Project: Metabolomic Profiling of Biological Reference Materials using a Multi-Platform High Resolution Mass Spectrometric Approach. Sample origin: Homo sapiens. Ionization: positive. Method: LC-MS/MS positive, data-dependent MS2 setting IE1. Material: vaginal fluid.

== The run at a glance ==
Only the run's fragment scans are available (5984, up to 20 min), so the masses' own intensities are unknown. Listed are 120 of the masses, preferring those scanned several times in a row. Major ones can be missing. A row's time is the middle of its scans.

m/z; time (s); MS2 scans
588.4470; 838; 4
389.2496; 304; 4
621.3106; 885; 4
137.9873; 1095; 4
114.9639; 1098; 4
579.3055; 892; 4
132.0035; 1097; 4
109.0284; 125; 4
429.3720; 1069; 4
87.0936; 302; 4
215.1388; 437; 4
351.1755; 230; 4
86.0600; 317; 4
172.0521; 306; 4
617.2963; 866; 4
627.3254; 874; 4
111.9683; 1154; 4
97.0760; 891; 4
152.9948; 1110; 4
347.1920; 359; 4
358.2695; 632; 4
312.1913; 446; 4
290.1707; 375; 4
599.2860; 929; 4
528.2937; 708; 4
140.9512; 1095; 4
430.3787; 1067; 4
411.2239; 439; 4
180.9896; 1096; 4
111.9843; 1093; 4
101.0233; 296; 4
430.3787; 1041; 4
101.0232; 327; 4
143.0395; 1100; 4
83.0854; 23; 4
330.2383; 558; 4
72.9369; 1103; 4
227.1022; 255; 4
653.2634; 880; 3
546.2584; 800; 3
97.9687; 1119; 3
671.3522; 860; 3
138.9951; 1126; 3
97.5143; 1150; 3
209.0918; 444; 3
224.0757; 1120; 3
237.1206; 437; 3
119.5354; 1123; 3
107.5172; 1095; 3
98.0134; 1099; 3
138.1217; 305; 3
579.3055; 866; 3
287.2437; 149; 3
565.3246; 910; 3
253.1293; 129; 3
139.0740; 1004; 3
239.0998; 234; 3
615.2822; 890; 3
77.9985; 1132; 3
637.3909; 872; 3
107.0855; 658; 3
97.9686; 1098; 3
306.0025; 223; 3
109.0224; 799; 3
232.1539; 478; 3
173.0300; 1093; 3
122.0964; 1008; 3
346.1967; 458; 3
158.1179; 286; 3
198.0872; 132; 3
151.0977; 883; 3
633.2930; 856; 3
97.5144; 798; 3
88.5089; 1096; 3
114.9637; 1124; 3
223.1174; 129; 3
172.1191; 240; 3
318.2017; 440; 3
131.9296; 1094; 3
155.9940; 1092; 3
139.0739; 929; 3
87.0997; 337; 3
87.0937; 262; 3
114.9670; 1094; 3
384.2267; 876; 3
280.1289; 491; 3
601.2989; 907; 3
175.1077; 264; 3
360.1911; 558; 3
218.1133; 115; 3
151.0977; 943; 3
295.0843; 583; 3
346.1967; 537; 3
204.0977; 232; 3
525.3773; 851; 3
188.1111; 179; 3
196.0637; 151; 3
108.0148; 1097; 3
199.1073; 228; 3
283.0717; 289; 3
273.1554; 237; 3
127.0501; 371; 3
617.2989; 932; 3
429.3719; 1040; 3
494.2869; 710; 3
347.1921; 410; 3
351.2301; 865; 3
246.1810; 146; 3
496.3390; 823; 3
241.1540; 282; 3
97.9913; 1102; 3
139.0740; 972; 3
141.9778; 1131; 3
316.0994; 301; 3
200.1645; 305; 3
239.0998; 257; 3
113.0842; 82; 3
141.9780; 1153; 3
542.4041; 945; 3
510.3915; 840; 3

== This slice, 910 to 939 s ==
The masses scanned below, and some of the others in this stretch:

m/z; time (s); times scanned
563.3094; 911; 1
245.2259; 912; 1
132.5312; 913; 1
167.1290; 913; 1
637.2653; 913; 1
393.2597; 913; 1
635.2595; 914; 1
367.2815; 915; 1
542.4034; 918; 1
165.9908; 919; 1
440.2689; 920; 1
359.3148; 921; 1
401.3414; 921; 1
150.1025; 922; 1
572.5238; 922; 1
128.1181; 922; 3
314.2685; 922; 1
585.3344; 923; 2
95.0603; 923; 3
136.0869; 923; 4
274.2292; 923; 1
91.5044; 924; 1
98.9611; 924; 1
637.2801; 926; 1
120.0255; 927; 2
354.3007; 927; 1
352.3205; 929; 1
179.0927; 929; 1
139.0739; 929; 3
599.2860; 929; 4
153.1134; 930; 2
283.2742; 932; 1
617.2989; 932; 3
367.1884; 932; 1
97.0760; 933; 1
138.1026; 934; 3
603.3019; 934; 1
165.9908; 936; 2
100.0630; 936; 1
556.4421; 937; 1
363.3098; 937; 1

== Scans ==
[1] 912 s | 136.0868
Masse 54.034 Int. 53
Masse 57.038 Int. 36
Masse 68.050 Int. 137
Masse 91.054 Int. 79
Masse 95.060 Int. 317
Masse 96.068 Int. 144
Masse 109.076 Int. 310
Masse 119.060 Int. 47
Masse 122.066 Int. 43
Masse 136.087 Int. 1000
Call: The ion is C7H10N3+.
Peak assignments:
54.034 C3H4N+
68.050 C4H6N+
95.060 C5H7N2+
109.076 C6H9N2+
119.060 C7H7N2+
136.087 C7H10N3+ precursor

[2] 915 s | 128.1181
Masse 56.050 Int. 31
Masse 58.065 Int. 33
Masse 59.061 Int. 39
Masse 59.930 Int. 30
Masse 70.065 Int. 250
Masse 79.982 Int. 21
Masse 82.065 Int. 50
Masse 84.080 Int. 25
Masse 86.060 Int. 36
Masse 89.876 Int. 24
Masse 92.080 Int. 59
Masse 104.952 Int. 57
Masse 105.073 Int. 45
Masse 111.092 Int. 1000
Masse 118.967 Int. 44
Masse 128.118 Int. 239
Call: The ion is C6H14N3+.
Peak assignments:
70.065 C4H8N+
82.065 C5H8N+
111.092 C6H11N2+
128.118 C6H14N3+ precursor

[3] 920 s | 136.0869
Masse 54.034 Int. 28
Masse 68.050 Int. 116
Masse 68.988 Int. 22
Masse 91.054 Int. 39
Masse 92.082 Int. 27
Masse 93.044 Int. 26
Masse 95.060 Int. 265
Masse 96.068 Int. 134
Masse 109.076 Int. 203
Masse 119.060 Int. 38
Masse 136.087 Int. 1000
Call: The ion is C7H10N3+.
Peak assignments:
54.034 C3H4N+
68.050 C4H6N+
93.044 C5H5N2+
95.060 C5H7N2+
109.076 C6H9N2+
119.060 C7H7N2+
136.087 C7H10N3+ precursor

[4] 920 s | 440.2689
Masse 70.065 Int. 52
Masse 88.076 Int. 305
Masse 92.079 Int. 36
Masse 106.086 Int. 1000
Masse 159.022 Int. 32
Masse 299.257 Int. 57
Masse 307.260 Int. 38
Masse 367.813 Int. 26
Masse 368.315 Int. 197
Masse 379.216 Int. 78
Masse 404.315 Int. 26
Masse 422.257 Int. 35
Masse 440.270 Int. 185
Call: Small ions: 106.086 C4H12NO2+, 88.076 C4H10NO+, 70.065 C4H8N+. No formula scored well. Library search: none.

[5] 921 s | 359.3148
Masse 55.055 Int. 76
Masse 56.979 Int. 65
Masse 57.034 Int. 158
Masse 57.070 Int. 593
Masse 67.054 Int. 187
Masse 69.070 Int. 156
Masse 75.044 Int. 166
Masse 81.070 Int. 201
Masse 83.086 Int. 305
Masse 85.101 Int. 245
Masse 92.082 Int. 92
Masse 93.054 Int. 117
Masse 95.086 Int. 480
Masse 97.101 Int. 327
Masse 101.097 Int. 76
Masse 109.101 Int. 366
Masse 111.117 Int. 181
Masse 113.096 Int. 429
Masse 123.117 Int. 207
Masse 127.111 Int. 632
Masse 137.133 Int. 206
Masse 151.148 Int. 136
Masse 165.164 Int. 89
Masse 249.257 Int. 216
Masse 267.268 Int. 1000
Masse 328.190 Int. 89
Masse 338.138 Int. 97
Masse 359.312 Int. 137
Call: Likely formula C21H42O4 ([M+H]+, ion C21H43O4+).
Chance of each structure for C21H42O4 [M+H]+:
0.16 1-[(2R)-2,3-dihydroxypropoxy]octadecan-6-one, CCCCCCCCCCCCC(=O)CCCCCOCC(O)CO
0.06 1-O-(1-hydroxyoleyl)-glycerol, CCCCCCCCC=CCCCCCCCC(O)OCC(O)CO
0.78 other
Peak assignments:
55.055 C4H7+
57.034 C3H5O+
57.070 C4H9+
67.054 C5H7+
69.070 C5H9+
75.044 C3H7O2+
81.070 C6H9+
83.086 C6H11+
85.101 C6H13+
93.054 C3H9O3+
95.086 C7H11+
97.101 C7H13+
101.097 C6H13O+
109.101 C8H13+
111.117 C8H15+
113.096 C7H13O+
123.117 C9H15+
127.111 C8H15O+
137.133 C10H17+
151.148 C11H19+
165.164 C12H21+
267.268 C18H35O+
359.312 C21H43O4+ precursor

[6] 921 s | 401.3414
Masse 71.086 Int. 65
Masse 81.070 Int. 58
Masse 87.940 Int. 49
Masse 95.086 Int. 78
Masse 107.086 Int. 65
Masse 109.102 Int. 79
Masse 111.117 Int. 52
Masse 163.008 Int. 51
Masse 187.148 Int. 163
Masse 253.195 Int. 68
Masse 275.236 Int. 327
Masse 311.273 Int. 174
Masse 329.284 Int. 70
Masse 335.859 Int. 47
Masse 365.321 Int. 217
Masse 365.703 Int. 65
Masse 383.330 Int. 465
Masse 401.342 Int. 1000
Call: Tentatively Colestolone, CC(C)CCCC(C)C1CC(=O)C2=C3CCC4CC(O)CCC4(C)C3CCC21C or a related isomer (C27H44O2, [M+H]+). Class: Steroids and steroid derivatives.
Chance of each structure for C27H44O2 [M+H]+:
0.48 Colestolone, CC(C)CCCC(C)C1CC(=O)C2=C3CCC4CC(O)CCC4(C)C3CCC21C
0.07 CC(C)CCCC(C)C1CC(=O)C2=C3CCC4CCCC(O)C4(C)C3CCC21C
0.06 CC(C)CCCC(C)C1CCC2C3=CCC4CC(O)CCC4(C)C34OC4CC21C
0.05 22-Hydroxyvitamin D3, C=C1CCC(O)CC1=CC=C1CCCC2(C)C1CCC2C(C)C(O)CCC(C)C
0.05 Cholesta-5,7-diene-1,3-diol, CC(C)CCCC(C)C1CCC2C3=CC=C4CC(O)CC(O)C4(C)C3CCC21C
0.29 other
Peak assignments:
71.086 C5H11+
81.070 C6H9+
95.086 C7H11+
107.086 C8H11+
109.102 C8H13+
111.117 C8H15+
187.148 C14H19+
311.273 C23H35+
329.284 C23H37O+
365.321 C27H41+
383.330 C27H43O+
401.342 C27H45O2+ precursor

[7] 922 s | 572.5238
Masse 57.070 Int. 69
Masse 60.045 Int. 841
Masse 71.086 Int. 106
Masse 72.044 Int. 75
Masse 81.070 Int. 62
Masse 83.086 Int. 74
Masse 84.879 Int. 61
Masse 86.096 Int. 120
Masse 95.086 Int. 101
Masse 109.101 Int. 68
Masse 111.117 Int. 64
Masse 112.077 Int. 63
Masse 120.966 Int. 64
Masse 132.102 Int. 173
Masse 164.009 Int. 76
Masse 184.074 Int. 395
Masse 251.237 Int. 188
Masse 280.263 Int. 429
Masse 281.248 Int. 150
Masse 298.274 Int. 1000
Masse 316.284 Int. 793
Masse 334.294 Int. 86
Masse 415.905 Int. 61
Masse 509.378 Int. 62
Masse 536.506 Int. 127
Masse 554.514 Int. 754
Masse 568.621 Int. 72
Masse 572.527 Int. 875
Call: Formula C34H69NO5 ([M+H]+), rings plus double bonds: 1. No structure assigned.
Peak assignments:
57.070 C4H9+
60.045 C2H6NO+
71.086 C5H11+
72.044 C3H6NO+
81.070 C6H9+
83.086 C6H11+
86.096 C5H12N+
95.086 C7H11+
109.101 C8H13+
111.117 C8H15+
132.102 C6H14NO2+
251.237 C17H31O+
280.263 C18H34NO+
281.248 C18H33O2+
298.274 C18H36NO2+
316.284 C18H38NO3+
554.514 C34H68NO4+
572.527 C34H70NO5+ precursor

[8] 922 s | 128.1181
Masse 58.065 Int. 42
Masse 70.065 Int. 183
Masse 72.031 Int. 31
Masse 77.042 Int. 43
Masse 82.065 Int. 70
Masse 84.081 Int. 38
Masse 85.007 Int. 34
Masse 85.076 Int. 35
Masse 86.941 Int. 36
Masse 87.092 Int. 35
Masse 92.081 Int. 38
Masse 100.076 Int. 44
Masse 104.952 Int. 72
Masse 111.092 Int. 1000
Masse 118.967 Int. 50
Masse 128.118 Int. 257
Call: The ion is C6H14N3+.
Peak assignments:
58.065 C3H8N+
70.065 C4H8N+
82.065 C5H8N+
111.092 C6H11N2+
128.118 C6H14N3+ precursor

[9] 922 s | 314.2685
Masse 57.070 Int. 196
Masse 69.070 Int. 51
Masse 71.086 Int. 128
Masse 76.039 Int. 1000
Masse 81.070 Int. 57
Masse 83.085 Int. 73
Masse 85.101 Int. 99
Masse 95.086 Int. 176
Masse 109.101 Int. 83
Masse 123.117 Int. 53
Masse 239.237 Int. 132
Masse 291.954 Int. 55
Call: C18H35NO3, seen as [M+H]+. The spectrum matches N-palmitoylglycine, CCCCCCCCCCCCCCCC(=O)NCC(=O)O (MSI level 2). Branching and double-bond position are not determined by this spectrum.
Peak assignments:
57.070 C4H9+
69.070 C5H9+
71.086 C5H11+
76.039 C2H6NO2+
81.070 C6H9+
83.085 C6H11+
85.101 C6H13+
95.086 C7H11+
109.101 C8H13+
123.117 C9H15+

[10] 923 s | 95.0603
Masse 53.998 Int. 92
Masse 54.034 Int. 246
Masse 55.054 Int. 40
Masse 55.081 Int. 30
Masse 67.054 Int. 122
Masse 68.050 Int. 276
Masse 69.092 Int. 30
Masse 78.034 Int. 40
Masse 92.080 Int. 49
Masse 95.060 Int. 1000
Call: The ion is C5H7N2+.
Peak assignments:
54.034 C3H4N+
55.054 C4H7+
68.050 C4H6N+
78.034 C5H4N+
95.060 C5H7N2+ precursor

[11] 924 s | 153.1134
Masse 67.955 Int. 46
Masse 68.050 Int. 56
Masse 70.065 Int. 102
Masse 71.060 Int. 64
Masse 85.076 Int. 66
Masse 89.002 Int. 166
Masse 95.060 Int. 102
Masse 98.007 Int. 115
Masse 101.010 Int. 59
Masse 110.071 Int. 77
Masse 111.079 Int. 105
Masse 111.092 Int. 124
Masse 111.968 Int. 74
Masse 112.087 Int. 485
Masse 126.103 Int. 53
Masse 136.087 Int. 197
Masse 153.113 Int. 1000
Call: The ion is C7H13N4+.
Peak assignments:
68.050 C4H6N+
70.065 C4H8N+
71.060 C3H7N2+
85.076 C4H9N2+
95.060 C5H7N2+
110.071 C5H8N3+
111.092 C6H11N2+
112.087 C5H10N3+
126.103 C6H12N3+
136.087 C7H10N3+
153.113 C7H13N4+ precursor

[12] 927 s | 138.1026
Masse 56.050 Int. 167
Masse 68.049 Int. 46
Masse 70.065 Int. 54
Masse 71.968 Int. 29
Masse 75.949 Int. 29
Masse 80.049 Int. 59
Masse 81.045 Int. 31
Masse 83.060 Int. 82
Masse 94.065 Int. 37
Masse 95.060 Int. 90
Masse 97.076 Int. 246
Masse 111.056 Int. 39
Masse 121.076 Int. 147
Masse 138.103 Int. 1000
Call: The ion is C7H12N3+.
Peak assignments:
56.050 C3H6N+
68.049 C4H6N+
70.065 C4H8N+
80.049 C5H6N+
81.045 C4H5N2+
83.060 C4H7N2+
94.065 C6H8N+
95.060 C5H7N2+
97.076 C5H9N2+
121.076 C7H9N2+
138.103 C7H12N3+ precursor

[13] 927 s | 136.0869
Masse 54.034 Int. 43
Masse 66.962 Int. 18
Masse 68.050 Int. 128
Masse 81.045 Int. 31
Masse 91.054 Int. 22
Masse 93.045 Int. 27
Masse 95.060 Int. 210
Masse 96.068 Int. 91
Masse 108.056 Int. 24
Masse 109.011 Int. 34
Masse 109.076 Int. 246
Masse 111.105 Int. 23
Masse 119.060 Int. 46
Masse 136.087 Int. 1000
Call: The ion is C7H10N3+.
Peak assignments:
54.034 C3H4N+
68.050 C4H6N+
81.045 C4H5N2+
93.045 C5H5N2+
95.060 C5H7N2+
108.056 C5H6N3+
109.076 C6H9N2+
119.060 C7H7N2+
136.087 C7H10N3+ precursor

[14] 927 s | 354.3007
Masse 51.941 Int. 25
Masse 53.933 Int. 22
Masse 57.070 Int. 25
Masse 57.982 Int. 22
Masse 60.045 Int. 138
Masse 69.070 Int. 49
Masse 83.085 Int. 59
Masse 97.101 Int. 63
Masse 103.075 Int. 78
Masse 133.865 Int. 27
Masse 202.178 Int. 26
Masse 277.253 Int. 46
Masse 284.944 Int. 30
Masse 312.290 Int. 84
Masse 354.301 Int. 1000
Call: Best ion formula, uncertain: C21H40NO3+.
Peak assignments:
57.070 C4H9+
60.045 C2H6NO+
69.070 C5H9+
83.085 C6H11+
97.101 C7H13+
103.075 C5H11O2+
277.253 C19H33O+
312.290 C19H38NO2+
354.301 C21H40NO3+ precursor

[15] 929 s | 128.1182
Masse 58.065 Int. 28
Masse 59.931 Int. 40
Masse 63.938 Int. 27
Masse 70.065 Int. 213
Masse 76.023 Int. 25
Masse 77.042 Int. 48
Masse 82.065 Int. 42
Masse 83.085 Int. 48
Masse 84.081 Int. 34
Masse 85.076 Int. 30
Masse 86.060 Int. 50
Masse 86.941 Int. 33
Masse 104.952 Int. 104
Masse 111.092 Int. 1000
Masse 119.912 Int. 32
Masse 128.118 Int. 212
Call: The ion is C6H14N3+.
Peak assignments:
70.065 C4H8N+
82.065 C5H8N+
111.092 C6H11N2+
128.118 C6H14N3+ precursor

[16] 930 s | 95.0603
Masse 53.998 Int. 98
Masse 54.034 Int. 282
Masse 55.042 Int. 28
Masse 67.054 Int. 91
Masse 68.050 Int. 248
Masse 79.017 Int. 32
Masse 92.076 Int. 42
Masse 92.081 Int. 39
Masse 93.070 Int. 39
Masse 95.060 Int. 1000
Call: The ion is C5H7N2+.
Peak assignments:
54.034 C3H4N+
68.050 C4H6N+
95.060 C5H7N2+ precursor

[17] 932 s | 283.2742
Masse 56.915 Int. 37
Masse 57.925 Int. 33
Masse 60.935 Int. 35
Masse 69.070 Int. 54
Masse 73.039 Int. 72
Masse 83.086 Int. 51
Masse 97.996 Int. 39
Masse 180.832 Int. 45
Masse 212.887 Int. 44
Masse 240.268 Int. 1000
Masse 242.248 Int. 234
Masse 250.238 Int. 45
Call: Likely formula C17H34N2O ([M+H]+, ion C17H35N2O+).
Chance of each structure for C17H34N2O [M+H]+:
0.35 [(Z)-hexadec-7-enyl]urea, CCCCCCCCC=CCCCCCCNC(N)=O
0.05 CCCC(C)C1NC(=O)NC(C)C(C(C)C)C1C(C)C
0.05 n-cyclohexyl-n'-decylurea, CCCCCCCCCCNC(=O)NC1CCCCC1
0.55 other
Peak assignments:
69.070 C5H9+
73.039 C2H5N2O+
83.086 C6H11+
240.268 C16H34N+
242.248 C15H32NO+

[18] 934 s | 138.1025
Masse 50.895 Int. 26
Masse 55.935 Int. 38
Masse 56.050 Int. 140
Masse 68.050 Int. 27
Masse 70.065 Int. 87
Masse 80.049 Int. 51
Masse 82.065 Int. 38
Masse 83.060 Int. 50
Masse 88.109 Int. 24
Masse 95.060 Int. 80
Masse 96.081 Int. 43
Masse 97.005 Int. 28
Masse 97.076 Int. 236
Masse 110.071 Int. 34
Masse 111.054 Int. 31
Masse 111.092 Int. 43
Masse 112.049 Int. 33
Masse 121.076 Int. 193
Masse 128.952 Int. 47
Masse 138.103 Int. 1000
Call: The ion is C7H12N3+.
Peak assignments:
56.050 C3H6N+
68.050 C4H6N+
70.065 C4H8N+
80.049 C5H6N+
82.065 C5H8N+
83.060 C4H7N2+
95.060 C5H7N2+
96.081 C6H10N+
97.076 C5H9N2+
110.071 C5H8N3+
111.092 C6H11N2+
121.076 C7H9N2+
138.103 C7H12N3+ precursor

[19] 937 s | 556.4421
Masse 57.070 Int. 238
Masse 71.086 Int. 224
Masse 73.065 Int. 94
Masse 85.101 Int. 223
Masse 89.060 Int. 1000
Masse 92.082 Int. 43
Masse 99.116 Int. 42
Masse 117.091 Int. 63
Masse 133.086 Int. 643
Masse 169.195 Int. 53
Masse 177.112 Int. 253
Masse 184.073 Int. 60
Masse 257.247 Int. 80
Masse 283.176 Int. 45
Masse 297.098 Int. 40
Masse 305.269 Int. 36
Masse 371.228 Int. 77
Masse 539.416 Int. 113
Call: Likely Octaethylene glycol monododecyl ether, CCCCCCCCCCCCOCCOCCOCCOCCOCCOCCOCCOCCO or a close isomer (C28H58O9, [M+NH4]+). Class: Organooxygen compounds.
Peak assignments:
57.070 C4H9+
71.086 C5H11+
73.065 C4H9O+
85.101 C6H13+
89.060 C4H9O2+
99.116 C7H15+
117.091 C6H13O2+
133.086 C6H13O3+
169.195 C12H25+
177.112 C8H17O4+
257.247 C16H33O2+
283.176 C12H27O7+
371.228 C16H35O9+
539.416 C28H59O9+

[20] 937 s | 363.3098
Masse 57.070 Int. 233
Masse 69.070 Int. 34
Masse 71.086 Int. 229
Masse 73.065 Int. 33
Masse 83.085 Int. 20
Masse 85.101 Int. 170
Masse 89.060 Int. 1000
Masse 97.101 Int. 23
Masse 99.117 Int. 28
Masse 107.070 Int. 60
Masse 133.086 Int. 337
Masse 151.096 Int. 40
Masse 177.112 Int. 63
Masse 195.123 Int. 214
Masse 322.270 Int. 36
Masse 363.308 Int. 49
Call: Neutral formula C20H42O5 ([M+H]+); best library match 3,6,9,12-Tetraoxatetracosan-1-ol, SMILES CCCCCCCCCCCCOCCOCCOCCOCCO. The spectrum does not place double bonds or branches.
Peak assignments:
57.070 C4H9+
69.070 C5H9+
71.086 C5H11+
73.065 C4H9O+
83.085 C6H11+
85.101 C6H13+
97.101 C7H13+
99.117 C7H15+
107.070 C4H11O3+
151.096 C6H15O4+
195.123 C8H19O5+
363.308 C20H43O5+ precursor

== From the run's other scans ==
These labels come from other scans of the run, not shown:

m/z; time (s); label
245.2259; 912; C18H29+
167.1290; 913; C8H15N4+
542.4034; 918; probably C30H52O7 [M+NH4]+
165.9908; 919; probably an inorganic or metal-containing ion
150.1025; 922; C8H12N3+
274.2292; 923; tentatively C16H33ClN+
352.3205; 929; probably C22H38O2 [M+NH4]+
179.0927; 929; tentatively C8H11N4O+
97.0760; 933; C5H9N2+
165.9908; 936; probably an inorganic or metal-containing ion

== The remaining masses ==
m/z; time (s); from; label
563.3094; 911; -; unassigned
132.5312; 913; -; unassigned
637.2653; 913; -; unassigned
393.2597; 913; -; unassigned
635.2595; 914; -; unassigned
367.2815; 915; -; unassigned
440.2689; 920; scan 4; unassigned
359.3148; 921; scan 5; probably C21H42O4 [M+H]+
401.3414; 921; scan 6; tentatively Colestolone or an isomer, C27H44O2 [M+H]+
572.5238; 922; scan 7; probably C34H69NO5 [M+H]+
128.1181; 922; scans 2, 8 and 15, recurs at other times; C6H14N3+ (perhaps background, or a peak's tail)
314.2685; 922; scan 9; putatively N-palmitoylglycine or an isomer, C18H35NO3 [M+H]+
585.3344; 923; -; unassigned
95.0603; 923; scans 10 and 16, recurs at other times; C5H7N2+ (perhaps background, or a peak's tail)
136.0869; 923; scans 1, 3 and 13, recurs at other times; C7H10N3+ (perhaps background, or a peak's tail)
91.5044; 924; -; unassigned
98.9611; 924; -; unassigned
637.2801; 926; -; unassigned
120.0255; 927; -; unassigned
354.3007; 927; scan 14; tentatively C21H40NO3+
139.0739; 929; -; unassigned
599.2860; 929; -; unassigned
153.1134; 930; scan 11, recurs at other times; C7H13N4+ (perhaps background, or a peak's tail)
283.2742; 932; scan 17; probably C17H34N2O [M+H]+
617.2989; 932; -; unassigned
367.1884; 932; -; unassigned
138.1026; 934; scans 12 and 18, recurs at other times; C7H12N3+ (perhaps background, or a peak's tail)
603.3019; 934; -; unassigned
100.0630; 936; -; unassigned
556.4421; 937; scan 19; likely Octaethylene glycol monododecyl ether or an isomer, C28H58O9 [M+NH4]+, usually a lab contaminant
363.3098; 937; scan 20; putatively 3,6,9,12-Tetraoxatetracosan-1-ol or an isomer, C20H42O5 [M+H]+, usually a lab contaminant